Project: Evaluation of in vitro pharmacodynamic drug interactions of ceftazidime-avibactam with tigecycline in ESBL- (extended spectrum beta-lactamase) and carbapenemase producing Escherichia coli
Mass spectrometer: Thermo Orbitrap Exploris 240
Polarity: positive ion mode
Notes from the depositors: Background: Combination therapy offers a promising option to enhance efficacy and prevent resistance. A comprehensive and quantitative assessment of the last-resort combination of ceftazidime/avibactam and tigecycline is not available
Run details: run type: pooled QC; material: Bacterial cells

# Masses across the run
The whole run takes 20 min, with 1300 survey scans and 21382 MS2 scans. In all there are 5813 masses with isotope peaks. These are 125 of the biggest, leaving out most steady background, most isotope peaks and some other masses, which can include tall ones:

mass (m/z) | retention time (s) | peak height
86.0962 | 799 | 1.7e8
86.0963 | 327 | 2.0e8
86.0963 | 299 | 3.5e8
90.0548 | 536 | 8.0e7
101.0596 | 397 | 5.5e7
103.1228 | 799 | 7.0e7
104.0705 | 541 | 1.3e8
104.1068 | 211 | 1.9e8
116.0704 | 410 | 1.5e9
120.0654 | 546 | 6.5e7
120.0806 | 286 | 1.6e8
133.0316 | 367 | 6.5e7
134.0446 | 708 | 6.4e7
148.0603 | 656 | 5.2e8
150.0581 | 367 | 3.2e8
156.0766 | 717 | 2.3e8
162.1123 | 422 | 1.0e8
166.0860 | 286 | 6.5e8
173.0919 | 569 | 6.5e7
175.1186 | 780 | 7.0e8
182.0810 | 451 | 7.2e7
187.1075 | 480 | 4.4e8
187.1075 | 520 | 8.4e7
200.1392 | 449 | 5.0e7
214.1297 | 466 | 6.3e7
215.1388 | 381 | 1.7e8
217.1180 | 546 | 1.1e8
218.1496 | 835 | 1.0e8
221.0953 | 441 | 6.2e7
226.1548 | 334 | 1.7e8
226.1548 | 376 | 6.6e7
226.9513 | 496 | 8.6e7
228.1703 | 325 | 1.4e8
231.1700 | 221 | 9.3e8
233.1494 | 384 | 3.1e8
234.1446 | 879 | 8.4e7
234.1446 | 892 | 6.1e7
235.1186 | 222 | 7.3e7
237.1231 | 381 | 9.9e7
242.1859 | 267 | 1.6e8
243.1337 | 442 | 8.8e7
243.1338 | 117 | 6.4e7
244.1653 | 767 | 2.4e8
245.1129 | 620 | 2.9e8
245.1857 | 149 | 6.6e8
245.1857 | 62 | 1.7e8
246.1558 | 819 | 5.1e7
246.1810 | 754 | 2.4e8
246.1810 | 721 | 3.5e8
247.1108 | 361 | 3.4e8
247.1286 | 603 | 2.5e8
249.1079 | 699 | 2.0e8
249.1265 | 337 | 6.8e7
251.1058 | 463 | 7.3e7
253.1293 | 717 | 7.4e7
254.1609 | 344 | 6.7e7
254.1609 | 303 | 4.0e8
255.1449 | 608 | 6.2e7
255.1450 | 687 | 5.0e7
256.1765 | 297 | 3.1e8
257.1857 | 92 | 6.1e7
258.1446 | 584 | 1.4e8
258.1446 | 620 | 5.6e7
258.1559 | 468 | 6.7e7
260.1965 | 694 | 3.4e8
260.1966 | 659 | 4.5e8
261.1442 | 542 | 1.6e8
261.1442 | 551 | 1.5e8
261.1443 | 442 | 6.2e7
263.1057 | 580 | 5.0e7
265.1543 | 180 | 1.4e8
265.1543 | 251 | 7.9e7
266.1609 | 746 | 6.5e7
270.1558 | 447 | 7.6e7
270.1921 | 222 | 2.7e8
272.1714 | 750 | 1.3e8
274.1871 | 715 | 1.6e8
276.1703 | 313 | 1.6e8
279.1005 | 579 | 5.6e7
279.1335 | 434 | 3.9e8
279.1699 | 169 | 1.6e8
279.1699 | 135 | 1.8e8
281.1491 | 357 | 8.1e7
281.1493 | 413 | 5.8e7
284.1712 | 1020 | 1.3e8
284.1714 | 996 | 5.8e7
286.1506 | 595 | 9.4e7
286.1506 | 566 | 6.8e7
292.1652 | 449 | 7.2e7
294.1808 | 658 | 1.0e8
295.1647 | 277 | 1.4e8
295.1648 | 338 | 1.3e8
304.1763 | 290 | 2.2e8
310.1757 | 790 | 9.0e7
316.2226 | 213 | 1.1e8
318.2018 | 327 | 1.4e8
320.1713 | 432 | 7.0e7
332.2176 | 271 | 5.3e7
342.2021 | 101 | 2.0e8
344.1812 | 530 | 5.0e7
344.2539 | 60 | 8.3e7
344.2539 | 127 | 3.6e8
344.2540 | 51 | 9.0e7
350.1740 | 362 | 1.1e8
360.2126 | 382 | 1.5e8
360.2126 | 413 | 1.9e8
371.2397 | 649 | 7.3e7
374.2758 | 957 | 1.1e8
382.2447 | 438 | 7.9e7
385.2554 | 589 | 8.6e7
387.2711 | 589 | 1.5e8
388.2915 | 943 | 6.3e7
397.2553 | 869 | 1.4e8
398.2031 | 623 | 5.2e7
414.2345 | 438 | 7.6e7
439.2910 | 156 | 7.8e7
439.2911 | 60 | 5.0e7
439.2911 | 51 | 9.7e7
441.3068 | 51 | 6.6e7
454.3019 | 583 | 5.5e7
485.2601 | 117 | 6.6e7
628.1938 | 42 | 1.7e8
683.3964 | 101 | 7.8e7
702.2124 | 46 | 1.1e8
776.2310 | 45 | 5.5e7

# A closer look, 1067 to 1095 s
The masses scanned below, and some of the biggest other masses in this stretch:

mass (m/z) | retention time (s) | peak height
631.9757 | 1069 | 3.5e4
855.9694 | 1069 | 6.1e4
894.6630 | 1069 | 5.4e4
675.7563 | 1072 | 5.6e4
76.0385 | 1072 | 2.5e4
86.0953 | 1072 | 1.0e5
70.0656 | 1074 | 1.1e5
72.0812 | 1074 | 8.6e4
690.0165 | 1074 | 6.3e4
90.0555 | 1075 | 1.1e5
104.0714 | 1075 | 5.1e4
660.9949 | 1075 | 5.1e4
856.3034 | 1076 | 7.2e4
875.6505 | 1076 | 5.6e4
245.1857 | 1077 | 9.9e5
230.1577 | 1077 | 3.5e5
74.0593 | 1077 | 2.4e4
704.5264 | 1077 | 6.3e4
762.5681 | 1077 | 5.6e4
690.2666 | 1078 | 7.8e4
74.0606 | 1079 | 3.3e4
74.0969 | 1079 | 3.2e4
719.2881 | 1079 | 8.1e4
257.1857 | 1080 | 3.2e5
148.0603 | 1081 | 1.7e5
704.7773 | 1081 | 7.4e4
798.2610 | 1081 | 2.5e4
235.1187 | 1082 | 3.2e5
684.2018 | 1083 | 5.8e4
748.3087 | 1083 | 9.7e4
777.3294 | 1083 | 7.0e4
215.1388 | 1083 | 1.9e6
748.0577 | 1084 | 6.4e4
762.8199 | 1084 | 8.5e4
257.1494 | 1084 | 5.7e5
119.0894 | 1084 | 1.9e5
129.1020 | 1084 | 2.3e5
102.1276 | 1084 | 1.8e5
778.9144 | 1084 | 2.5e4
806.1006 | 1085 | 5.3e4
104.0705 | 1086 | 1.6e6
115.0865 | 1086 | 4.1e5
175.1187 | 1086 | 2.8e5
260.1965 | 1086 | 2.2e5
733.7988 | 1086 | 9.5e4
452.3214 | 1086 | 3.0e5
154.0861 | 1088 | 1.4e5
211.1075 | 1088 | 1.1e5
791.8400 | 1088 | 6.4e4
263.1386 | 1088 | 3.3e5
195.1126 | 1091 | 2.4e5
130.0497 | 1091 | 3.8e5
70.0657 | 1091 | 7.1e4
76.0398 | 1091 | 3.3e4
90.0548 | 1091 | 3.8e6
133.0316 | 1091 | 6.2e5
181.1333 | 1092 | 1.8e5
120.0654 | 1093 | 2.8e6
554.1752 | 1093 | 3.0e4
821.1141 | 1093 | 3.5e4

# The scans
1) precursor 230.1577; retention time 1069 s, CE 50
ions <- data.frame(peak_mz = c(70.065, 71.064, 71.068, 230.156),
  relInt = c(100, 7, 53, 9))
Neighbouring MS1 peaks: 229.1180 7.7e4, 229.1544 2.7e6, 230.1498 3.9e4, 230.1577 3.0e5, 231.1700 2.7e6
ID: The ion is C11H21N2O3+. The selected precursor is its M+1 isotope peak.

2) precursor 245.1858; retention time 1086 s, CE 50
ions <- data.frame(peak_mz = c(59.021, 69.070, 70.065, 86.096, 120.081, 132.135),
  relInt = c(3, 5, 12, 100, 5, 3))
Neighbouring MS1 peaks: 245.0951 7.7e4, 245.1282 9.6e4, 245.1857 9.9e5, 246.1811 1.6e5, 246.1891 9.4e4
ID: Tentatively H-Leu-Ile-OH, CCC(C)C(NC(=O)C(N)CC(C)C)C(=O)O or a related isomer (C12H24N2O3, [M+H]+).

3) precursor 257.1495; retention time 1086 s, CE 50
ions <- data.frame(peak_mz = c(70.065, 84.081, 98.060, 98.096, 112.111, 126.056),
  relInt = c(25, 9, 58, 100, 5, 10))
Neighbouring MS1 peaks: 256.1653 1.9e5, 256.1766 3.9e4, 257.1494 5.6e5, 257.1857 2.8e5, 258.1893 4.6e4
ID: Ion C12H21N2O4+, likely [M+H]+ of C12H20N2O4; structure open. Class: Carboxylic acids and derivatives.
Structure candidates for C12H20N2O4 [M+H]+, most likely first: 0.10 CCC(C)C(NC(=O)CN1CCCC1=O)C(=O)O | 0.06 CC(C)CC(NC(=O)C1CCCN1C=O)C(=O)O (in silico) | 0.05 CCC(C)C(NC(=O)C1CCCN1C=O)C(=O)O (in silico) | 0.03 CC(C)CC(NC(=O)CN1CCCC1=O)C(=O)O | 0.76 something else

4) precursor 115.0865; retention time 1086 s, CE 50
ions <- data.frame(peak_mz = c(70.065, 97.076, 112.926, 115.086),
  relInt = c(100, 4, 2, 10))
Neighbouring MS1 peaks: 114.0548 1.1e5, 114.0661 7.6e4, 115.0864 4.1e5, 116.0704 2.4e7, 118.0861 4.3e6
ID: The ion is C5H11N2O+. Class: Carboxylic acids and derivatives.

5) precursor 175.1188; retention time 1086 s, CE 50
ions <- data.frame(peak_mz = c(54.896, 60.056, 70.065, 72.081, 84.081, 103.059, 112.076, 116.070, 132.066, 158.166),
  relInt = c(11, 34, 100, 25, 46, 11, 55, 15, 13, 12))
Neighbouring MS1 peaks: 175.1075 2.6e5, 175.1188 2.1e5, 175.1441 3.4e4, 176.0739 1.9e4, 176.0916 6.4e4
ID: [M+H]+ of C6H14N4O2, probably Arginine, NC(N)=NCCCC(N)C(=O)O. The spectrum may be mixed.
Structure candidates for C6H14N4O2 [M+H]+, most likely first: 0.74 Arginine, NC(N)=NCCCC(N)C(=O)O | 0.26 something else

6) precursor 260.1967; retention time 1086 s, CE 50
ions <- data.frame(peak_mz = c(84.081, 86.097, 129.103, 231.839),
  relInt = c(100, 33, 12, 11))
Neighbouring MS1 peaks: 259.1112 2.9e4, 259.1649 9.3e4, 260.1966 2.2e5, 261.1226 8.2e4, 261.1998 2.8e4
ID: Tentatively leucyllysine, CC(C)CC(N)C(=O)NC(CCCCN)C(=O)O or a related isomer (C12H25N3O3, [M+H]+). Class: Carboxylic acids and derivatives.

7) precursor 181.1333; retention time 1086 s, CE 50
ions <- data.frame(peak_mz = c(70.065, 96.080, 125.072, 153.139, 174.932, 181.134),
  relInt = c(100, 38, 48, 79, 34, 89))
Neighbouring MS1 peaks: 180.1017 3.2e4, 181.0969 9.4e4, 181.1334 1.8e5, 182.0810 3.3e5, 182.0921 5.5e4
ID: Ion C10H17N2O+, likely [M+H]+ of C10H16N2O; structure open.
Structure candidates for C10H16N2O [M+H]+, most likely first: 0.08 2-(3,4-dihydro-2H-pyrrol-4-yl)piperidine-1-carbaldehyde, O=CN1CCCCC1C1C=NCC1 | 0.07 Smipine, O=CN1CCCCC1C1=NCCC1 | 0.85 something else

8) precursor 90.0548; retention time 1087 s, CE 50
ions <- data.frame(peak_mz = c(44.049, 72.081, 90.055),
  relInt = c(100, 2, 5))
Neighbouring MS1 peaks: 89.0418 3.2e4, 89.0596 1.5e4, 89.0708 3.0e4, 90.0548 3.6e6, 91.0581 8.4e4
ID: [M+H]+ of C3H7NO2; best candidate, uncertain: Alanine, CC(N)C(=O)O. Class: Carboxylic acids and derivatives.
Structure candidates for C3H7NO2 [M+H]+, most likely first: 0.51 Alanine, CC(N)C(=O)O | 0.13 Sarcosine, CNCC(=O)O | 0.36 something else

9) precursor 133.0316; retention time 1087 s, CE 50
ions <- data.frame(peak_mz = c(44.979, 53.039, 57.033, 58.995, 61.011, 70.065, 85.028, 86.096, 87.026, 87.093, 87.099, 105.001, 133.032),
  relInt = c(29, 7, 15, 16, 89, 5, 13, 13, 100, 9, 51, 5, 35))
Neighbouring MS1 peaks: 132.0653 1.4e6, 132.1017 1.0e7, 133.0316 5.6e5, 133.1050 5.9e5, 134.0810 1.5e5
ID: Neutral losses: CH2O2 to 87.026. Low-mass fragments fit 85.028 C4H5O2+, 57.033 C3H5O+, 53.039 C4H5+. The spectrum may be mixed.

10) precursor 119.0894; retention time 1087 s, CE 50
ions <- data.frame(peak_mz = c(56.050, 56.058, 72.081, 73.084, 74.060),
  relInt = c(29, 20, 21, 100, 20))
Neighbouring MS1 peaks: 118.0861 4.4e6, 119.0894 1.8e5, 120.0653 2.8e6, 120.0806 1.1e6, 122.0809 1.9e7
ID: Neutral losses: CH2O2 to 73.084.

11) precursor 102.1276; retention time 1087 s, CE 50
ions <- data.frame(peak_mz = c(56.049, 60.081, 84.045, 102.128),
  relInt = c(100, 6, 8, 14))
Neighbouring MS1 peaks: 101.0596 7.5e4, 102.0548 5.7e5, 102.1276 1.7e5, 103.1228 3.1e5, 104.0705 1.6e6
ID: The ion is C6H16N+. The spectrum may be mixed.

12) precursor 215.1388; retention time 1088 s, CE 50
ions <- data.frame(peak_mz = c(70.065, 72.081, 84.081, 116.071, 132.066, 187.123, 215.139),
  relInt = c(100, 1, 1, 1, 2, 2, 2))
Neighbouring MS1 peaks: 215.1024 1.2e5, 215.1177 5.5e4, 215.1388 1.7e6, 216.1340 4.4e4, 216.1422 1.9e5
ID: Likely H-Pro-Val-OH, CC(C)C(NC(=O)C1CCCN1)C(=O)O or a close isomer (C10H18N2O3, [M+H]+). Class: Carboxylic acids and derivatives.

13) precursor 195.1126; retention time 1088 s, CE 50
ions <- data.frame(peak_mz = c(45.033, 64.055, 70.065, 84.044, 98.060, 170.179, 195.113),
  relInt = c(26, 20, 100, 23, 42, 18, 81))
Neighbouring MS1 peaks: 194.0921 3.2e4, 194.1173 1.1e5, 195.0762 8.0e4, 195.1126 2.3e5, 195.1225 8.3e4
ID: Ion C10H15N2O2+, likely [M+H]+ of C10H14N2O2; structure open.
Structure candidates for C10H14N2O2 [M+H]+, most likely first: 0.42 O=C1C2CCCN2C(=O)C2CCCN12 | 0.58 something else

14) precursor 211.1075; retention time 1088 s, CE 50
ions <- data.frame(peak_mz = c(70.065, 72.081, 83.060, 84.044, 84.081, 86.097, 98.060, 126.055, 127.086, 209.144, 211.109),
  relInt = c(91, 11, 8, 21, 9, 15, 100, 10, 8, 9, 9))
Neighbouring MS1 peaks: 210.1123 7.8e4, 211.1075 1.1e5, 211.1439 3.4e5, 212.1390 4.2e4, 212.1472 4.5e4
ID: Low-mass fragments fit 98.060 C5H8NO+, 86.097 C5H12N+, 84.044 C4H6NO+, 72.081 C4H10N+, 70.065 C4H8N+. Possible markers: 84.044 (glutamate or glutamine fragment), 70.065 (proline immonium). The spectrum may be mixed.

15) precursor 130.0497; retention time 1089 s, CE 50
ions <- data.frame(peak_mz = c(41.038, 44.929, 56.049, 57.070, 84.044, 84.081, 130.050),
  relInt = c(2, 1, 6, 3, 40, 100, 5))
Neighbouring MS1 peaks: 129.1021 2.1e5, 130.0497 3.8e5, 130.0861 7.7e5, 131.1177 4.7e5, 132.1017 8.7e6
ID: The ion is C5H8NO3+. Much of the strong signal is not assigned to this ion. The spectrum may be mixed.

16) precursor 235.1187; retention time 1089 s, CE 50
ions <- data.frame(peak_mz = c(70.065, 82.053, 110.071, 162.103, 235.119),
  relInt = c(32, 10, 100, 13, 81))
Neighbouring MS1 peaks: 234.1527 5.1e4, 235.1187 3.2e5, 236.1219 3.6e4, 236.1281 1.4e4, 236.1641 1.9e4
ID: [M+H]+ of C11H14N4O2, probably Cyclo(his-pro), O=C1C(Cc2cnc[nH]2)N=C(O)C2CCCN12. Class: Carboxylic acids and derivatives.
Structure candidates for C11H14N4O2 [M+H]+, most likely first: 0.86 Cyclo(his-pro), O=C1C(Cc2cnc[nH]2)N=C(O)C2CCCN12 | 0.14 something else

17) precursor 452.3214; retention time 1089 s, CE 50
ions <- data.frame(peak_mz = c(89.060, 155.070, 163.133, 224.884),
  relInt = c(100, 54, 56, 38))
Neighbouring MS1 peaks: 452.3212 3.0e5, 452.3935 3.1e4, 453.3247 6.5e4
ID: Tentatively Bis[2-(2-butoxyethoxy)ethyl] hexandioate, CCCCOCCOCCOC(=O)CCCCC(=O)OCCOCCOCCCC or a related isomer (C22H42O8, [M+NH4]+).
Structure candidates for C22H42O8 [M+NH4]+, most likely first: 0.29 Bis[2-(2-butoxyethoxy)ethyl] hexandioate, CCCCOCCOCCOC(=O)CCCCC(=O)OCCOCCOCCCC | 0.71 something else

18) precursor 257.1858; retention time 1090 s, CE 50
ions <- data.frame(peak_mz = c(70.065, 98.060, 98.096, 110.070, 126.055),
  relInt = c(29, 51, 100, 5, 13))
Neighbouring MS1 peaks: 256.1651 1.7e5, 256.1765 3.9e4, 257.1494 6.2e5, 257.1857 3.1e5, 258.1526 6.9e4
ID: Ion formula probably C13H25N2O3+. The spectrum may be mixed.

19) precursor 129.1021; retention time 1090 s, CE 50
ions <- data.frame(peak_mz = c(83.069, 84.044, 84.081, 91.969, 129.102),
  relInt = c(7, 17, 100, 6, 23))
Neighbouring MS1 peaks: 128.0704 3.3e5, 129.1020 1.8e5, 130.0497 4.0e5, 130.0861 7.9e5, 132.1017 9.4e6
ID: Ion C6H13N2O+, likely [M+H]+ of C6H12N2O; structure open.
Structure candidates for C6H12N2O [M+H]+, most likely first: 0.26 NC1CCCCNC1=O | 0.06 Piperidine-2-carboxamide, NC(=O)C1CCCCN1 | 0.05 5-(dimethylamino)pyrrolidin-2-one, CN(C)C1CCC(=O)N1 | 0.63 something else

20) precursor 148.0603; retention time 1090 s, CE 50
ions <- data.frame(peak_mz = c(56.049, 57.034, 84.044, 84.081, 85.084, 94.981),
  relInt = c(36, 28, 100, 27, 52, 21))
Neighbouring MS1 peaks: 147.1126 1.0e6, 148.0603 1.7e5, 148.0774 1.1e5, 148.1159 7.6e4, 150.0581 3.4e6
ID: [M+H]+ of C5H9NO4, probably glutamic acid, NC(CCC(=O)O)C(=O)O. Class: Carboxylic acids and derivatives. The spectrum may be mixed.
Structure candidates for C5H9NO4 [M+H]+, most likely first: 0.87 glutamic acid, NC(CCC(=O)O)C(=O)O | 0.13 something else

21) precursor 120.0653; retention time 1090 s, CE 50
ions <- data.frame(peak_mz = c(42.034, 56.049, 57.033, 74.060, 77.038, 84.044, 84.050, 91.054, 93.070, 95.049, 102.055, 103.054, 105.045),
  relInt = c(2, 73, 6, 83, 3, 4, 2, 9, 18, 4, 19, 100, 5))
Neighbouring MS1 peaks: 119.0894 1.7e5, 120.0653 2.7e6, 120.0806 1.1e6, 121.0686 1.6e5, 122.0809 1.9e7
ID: The ion is C4H10NO3+. Class: Carboxylic acids and derivatives.

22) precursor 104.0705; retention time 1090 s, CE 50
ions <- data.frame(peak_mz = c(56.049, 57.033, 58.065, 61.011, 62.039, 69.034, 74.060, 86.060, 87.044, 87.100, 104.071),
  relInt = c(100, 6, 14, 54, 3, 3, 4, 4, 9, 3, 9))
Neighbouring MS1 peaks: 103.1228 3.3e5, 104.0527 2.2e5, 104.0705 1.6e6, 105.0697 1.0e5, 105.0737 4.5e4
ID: Ion C4H10NO2+, likely [M+H]+ of C4H9NO2; structure open.
Structure candidates for C4H9NO2 [M+H]+, most likely first: 0.11 (3-aminooxetan-3-yl)methanol, NC1(CO)COC1 | 0.89 something else

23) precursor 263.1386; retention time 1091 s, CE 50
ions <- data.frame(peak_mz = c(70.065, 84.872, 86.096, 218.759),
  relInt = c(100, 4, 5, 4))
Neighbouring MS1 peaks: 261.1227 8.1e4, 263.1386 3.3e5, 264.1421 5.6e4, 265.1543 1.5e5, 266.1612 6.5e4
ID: Ion formula probably C14H19N2O3+.
Structure candidates for C14H18N2O3 [M+H]+, most likely first: 0.29 Prolylyphenylalanine, O=C(O)C(Cc1ccccc1)NC(=O)C1CCCN1 | 0.71 something else

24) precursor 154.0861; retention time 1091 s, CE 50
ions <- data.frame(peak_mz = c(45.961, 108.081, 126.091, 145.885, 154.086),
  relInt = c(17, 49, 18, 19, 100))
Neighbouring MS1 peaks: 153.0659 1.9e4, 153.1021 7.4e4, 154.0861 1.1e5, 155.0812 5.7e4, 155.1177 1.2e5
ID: Ion C8H12NO2+, likely [M+H]+ of C8H11NO2; structure open.
Structure candidates for C8H11NO2 [M+H]+, most likely first: 0.10 6-amino-4-oxatricyclo[4.2.1.03,7]nonan-5-one, NC12CC3CC(OC1=O)C2C3 | 0.04 2-(5-ethyl-1H-pyrrol-2-yl)acetic acid, CCc1ccc(CC(=O)O)[nH]1 | 0.03 O=C(O)C1CC2CCCC2=N1 | 0.83 something else

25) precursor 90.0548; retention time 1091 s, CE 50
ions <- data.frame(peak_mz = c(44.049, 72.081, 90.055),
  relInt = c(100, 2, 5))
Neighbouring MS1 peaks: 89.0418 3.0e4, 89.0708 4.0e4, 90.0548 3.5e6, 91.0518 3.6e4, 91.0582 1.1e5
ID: [M+H]+ of C3H7NO2; best candidate, uncertain: Alanine, CC(N)C(=O)O. Class: Carboxylic acids and derivatives.
Structure candidates for C3H7NO2 [M+H]+, most likely first: 0.51 Alanine, CC(N)C(=O)O | 0.13 Sarcosine, CNCC(=O)O | 0.36 something else

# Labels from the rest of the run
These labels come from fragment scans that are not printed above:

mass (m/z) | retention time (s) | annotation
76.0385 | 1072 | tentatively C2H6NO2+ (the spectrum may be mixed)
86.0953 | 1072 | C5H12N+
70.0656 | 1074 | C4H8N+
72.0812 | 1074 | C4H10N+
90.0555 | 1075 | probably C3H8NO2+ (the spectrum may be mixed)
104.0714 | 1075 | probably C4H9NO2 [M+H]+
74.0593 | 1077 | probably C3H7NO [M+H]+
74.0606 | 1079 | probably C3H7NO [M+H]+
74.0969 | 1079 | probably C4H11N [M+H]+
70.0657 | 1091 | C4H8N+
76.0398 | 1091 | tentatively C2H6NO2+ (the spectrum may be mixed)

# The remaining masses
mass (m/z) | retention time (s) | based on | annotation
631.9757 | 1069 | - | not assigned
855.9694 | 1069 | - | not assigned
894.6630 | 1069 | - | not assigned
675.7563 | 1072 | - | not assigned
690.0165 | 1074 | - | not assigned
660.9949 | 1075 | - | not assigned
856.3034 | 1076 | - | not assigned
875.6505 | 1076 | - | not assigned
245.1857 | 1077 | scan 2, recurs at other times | tentatively H-Leu-Ile-OH or an isomer, C12H24N2O3 [M+H]+ (perhaps background, or a peak's tail)
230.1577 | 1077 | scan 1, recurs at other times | perhaps an isotope peak of C11H21N2O3+ (perhaps background, or a peak's tail)
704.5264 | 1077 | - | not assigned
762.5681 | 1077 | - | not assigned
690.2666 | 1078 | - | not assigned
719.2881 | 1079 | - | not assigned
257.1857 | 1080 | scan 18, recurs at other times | tentatively C13H25N2O3+ (the spectrum may be mixed) (perhaps background, or a peak's tail)
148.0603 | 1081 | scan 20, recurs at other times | likely glutamic acid, C5H9NO4 [M+H]+ (the spectrum may be mixed) (perhaps background, or a peak's tail)
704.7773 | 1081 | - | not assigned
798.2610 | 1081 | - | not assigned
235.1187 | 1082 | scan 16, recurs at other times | likely Cyclo(his-pro), C11H14N4O2 [M+H]+ (perhaps background, or a peak's tail)
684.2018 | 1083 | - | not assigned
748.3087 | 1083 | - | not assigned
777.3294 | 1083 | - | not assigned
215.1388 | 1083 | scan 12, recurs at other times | likely H-Pro-Val-OH or an isomer, C10H18N2O3 [M+H]+ (perhaps background, or a peak's tail)
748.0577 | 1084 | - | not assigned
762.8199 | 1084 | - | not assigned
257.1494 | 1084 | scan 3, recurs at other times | probably C12H20N2O4 [M+H]+ (perhaps background, or a peak's tail)
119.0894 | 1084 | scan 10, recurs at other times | not assigned (perhaps background, or a peak's tail)
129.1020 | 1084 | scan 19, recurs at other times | probably C6H12N2O [M+H]+ (perhaps background, or a peak's tail)
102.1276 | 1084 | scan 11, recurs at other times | probably C6H16N+ (the spectrum may be mixed) (perhaps background, or a peak's tail)
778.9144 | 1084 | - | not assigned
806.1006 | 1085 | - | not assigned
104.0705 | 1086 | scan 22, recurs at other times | probably C4H9NO2 [M+H]+ (perhaps background, or a peak's tail)
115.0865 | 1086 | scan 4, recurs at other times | C5H11N2O+ (perhaps background, or a peak's tail)
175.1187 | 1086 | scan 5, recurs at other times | likely Arginine, C6H14N4O2 [M+H]+ (the spectrum may be mixed) (perhaps background, or a peak's tail)
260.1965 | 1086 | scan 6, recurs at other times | tentatively leucyllysine or an isomer, C12H25N3O3 [M+H]+ (perhaps background, or a peak's tail)
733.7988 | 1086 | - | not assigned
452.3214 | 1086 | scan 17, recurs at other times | tentatively Bis[2-(2-butoxyethoxy)ethyl] hexandioate or an isomer, C22H42O8 [M+NH4]+, usually a lab contaminant (perhaps background, or a peak's tail)
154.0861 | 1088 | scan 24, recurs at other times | probably C8H11NO2 [M+H]+ (perhaps background, or a peak's tail)
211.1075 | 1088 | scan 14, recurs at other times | not assigned (perhaps background, or a peak's tail)
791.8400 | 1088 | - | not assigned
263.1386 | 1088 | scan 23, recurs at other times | tentatively C14H19N2O3+ (perhaps background, or a peak's tail)
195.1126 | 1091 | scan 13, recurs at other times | probably C10H14N2O2 [M+H]+ (perhaps background, or a peak's tail)
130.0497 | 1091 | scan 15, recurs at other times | probably C5H8NO3+ (the spectrum may be mixed) (perhaps background, or a peak's tail)
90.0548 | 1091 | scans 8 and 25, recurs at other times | tentatively Alanine, C3H7NO2 [M+H]+ (perhaps background, or a peak's tail)
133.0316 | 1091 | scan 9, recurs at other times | not assigned (perhaps background, or a peak's tail)
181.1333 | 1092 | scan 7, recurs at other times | probably C10H16N2O [M+H]+ (perhaps background, or a peak's tail)
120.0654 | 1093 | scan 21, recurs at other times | C4H10NO3+ (perhaps background, or a peak's tail)
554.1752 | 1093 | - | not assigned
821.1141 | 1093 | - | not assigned